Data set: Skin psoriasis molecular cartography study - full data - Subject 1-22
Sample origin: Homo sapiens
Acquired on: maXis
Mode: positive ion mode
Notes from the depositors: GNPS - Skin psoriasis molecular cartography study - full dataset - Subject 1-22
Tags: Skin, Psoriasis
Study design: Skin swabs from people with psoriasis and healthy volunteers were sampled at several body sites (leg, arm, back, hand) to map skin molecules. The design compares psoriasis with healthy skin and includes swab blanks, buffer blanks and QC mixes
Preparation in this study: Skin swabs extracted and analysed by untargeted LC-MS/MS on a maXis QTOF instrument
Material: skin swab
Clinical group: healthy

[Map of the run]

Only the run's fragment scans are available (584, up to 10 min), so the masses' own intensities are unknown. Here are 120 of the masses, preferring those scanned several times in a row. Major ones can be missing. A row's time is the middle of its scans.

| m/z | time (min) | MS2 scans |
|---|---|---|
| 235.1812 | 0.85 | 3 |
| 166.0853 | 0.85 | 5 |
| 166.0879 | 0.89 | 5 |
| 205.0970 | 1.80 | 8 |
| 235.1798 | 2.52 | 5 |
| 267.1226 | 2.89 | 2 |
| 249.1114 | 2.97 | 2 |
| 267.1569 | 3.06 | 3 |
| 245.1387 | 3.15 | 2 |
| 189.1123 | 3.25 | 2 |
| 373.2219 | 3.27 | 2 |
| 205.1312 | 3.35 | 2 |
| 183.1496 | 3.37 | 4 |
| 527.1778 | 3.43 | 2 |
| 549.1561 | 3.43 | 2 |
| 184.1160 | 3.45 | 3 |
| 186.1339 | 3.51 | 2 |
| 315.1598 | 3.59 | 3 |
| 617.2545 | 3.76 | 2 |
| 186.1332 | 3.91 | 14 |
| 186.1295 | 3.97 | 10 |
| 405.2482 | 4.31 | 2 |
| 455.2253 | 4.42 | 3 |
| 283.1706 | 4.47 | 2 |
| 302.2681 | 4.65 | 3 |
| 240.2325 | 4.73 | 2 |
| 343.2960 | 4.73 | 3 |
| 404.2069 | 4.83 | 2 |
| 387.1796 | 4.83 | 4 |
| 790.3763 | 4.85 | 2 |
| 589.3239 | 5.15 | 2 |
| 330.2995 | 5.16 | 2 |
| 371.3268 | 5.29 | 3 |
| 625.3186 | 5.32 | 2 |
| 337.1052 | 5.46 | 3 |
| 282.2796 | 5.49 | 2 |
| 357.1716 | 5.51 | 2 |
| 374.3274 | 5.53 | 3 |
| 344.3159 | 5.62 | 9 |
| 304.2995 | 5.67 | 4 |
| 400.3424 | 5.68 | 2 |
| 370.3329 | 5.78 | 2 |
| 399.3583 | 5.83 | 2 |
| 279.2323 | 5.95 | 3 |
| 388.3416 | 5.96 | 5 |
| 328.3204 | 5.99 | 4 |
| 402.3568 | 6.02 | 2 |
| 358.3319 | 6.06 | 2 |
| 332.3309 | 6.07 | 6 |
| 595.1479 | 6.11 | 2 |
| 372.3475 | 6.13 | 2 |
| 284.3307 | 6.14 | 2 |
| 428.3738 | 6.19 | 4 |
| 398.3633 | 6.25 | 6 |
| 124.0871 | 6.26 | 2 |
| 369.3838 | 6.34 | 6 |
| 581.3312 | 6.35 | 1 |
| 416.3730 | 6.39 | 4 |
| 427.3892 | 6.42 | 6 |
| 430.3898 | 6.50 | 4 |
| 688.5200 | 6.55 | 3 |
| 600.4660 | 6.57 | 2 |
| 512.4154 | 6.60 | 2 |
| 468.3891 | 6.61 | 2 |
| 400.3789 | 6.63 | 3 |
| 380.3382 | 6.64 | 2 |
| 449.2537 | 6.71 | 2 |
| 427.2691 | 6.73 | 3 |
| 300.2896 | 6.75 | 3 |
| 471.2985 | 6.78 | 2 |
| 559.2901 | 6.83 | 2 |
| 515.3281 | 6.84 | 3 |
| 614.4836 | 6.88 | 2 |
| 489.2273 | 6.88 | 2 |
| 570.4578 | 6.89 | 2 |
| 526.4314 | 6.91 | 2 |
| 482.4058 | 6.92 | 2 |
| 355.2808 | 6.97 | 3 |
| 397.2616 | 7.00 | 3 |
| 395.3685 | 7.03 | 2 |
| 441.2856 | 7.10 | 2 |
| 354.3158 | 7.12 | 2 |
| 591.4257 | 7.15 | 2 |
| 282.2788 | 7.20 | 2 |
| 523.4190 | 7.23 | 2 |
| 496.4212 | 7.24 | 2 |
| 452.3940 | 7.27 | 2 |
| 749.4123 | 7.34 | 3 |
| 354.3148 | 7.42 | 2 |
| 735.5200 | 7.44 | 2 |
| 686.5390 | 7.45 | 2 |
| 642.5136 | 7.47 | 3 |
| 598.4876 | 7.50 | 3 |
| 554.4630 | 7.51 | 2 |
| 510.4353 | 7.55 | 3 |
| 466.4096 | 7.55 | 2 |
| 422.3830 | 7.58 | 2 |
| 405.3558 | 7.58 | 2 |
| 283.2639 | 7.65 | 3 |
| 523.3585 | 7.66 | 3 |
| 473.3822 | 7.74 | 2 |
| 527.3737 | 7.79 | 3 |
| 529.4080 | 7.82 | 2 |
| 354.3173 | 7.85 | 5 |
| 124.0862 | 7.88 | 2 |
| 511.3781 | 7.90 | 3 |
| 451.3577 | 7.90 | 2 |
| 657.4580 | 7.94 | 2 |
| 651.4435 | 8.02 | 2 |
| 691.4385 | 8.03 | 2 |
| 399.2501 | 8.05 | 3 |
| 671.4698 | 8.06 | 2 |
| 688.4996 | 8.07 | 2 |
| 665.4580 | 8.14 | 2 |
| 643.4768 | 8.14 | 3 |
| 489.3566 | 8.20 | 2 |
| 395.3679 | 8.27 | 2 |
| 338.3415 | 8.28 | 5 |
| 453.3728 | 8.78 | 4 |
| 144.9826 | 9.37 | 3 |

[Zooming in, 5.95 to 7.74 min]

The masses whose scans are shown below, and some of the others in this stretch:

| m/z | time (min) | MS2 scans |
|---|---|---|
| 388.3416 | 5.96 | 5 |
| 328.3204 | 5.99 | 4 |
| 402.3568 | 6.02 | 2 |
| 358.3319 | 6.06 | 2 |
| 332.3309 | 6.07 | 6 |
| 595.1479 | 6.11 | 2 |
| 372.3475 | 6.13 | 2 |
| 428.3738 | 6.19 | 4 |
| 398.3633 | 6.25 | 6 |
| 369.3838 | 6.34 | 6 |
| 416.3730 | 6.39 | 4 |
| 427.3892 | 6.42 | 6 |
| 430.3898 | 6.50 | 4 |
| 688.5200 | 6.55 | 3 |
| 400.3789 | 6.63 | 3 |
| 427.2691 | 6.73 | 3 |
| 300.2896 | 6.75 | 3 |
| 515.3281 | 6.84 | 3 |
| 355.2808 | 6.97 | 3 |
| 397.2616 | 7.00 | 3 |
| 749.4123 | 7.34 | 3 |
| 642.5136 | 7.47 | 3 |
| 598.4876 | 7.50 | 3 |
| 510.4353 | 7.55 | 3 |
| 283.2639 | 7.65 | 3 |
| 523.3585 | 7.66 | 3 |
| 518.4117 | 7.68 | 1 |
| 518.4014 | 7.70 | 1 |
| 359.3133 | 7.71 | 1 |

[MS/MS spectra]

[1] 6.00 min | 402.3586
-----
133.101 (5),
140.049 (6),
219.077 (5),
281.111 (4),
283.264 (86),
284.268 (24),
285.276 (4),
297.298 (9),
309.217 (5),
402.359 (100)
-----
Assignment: The ion is C23H48NO4+. A better scan would help confirm this.
Peak formulas, by exact mass:
- 402.359 precursor
- 283.264 C18H35O2+
- 133.101 C10H13+

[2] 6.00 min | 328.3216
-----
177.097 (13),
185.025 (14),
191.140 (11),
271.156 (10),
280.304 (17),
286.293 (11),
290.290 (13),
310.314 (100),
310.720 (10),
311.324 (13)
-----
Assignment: Tentative composition C20H42NO2+.

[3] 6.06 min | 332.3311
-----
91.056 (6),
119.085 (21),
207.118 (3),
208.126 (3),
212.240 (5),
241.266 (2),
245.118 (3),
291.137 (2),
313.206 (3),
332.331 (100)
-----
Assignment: The ion is C23H42N+. A better scan would help confirm this.

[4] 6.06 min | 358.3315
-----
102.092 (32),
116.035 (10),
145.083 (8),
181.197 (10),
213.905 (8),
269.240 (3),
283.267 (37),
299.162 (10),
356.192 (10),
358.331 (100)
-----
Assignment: Tentative composition C21H44NO3+.

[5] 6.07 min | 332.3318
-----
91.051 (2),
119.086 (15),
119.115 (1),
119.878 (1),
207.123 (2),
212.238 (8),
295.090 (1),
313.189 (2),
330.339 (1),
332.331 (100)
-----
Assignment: Tentative composition C23H42N+. A better scan would help confirm this.
Structure candidates for C23H42N [M]+, most likely first:
- dodecyl-[(4-ethylphenyl)methyl]-dimethylazanium, CCCCCCCCCCCC[N+](C)(C)Cc1ccc(CC)cc1: 0.19
- dodecyl-[(3-ethylphenyl)methyl]-dimethylazanium, CCCCCCCCCCCC[N+](C)(C)Cc1cccc(CC)c1: 0.03
- other: 0.78
Peak formulas, by exact mass:
- 332.331 precursor
- 212.238 C14H30N+
- 119.086 C9H11+

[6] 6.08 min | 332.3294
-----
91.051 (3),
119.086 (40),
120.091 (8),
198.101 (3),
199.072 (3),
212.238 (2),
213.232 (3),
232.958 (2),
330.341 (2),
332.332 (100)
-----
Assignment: [M]+ of C23H42N; probably Benzyl-dimethyl-tetradecylammonium, CCCCCCCCCCCCCC[N+](C)(C)Cc1ccccc1 or a near isomer. Class: Benzene and substituted derivatives. A better scan would help confirm this.
Peak formulas, by exact mass:
- 332.332 precursor
- 212.238 C14H30N+
- 119.086 C9H11+

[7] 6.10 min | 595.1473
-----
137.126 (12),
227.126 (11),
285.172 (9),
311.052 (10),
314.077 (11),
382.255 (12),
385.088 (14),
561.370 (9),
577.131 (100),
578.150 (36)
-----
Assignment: Tentative composition C30H27O13+. A better scan would help confirm this.
Peak formulas, by exact mass:
- 577.131 C30H25O12+ (loss of H2O)
- 314.077 C17H14O6+•

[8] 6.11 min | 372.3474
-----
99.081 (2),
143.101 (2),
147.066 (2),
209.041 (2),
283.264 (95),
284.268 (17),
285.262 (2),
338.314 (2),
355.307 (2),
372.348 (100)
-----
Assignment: The ion is C22H46NO3+. A better scan would help confirm this.
Peak formulas, by exact mass:
- 372.348 precursor
- 283.264 C18H35O2+ (loss of C4H11NO)

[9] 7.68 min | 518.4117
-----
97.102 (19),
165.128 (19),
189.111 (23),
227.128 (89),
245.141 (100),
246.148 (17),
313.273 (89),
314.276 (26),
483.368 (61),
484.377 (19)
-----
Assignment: By mass alone: 165.128 C11H17O+, 97.102 C7H13+. Formula: undetermined. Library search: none.

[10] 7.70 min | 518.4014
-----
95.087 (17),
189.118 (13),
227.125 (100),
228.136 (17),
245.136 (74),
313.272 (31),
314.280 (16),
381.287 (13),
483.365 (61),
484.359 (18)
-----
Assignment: The ion is C28H56NO7+. Class: Glycerolipids.
Peak formulas, by exact mass:
- 484.359 C27H50NO6+
- 483.365 C28H51O6+ (loss of H2O + NH3)
- 381.287 C19H41O7+
- 313.272 C19H37O3+
- 245.136 C12H21O5+

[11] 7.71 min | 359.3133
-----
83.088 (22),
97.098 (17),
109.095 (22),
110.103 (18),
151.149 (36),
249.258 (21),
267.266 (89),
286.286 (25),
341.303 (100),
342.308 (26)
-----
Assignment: Ion C21H43O4+, likely [M+H]+ of C21H42O4; structure open.
Peak formulas, by exact mass:
- 341.303 C21H41O3+ (loss of H2O)
- 267.266 C18H35O+ (loss of C3H8O3)
- 249.258 C18H33+
- 151.149 C11H19+

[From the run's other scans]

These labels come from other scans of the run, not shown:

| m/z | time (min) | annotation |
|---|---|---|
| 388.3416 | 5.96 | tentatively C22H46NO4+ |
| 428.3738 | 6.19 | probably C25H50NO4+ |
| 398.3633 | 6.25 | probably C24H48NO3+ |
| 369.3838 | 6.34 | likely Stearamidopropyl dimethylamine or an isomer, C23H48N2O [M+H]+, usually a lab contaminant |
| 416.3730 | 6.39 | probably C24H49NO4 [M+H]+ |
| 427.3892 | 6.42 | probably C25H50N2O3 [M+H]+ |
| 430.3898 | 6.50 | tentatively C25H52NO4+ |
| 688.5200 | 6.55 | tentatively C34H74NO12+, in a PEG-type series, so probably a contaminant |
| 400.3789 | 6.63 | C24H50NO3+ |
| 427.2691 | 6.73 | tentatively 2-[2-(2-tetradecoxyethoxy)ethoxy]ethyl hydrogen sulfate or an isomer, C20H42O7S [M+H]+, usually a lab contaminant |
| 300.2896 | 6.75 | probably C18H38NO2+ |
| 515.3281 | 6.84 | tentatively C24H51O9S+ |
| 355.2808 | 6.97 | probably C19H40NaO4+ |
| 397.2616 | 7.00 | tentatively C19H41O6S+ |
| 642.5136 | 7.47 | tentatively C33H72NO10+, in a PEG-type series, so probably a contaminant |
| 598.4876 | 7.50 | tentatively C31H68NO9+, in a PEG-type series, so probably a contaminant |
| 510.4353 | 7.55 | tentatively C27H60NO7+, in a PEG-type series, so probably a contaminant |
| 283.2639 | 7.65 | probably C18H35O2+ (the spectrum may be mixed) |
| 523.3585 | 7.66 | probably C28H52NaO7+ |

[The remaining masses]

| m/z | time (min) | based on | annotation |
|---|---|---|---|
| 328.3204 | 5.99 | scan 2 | tentatively C20H42NO2+ |
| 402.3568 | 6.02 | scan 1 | probably C23H48NO4+ |
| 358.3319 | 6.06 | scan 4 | tentatively C21H44NO3+ |
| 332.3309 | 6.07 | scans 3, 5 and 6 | likely Benzyl-dimethyl-tetradecylammonium or an isomer, C23H42N [M]+, usually a lab contaminant |
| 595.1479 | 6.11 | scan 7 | tentatively C30H27O13+ |
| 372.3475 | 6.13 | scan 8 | probably C22H46NO3+ |
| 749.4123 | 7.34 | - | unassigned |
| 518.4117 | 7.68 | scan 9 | unassigned |
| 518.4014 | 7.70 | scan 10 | C28H56NO7+ |
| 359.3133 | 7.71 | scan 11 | probably C21H42O4 [M+H]+ |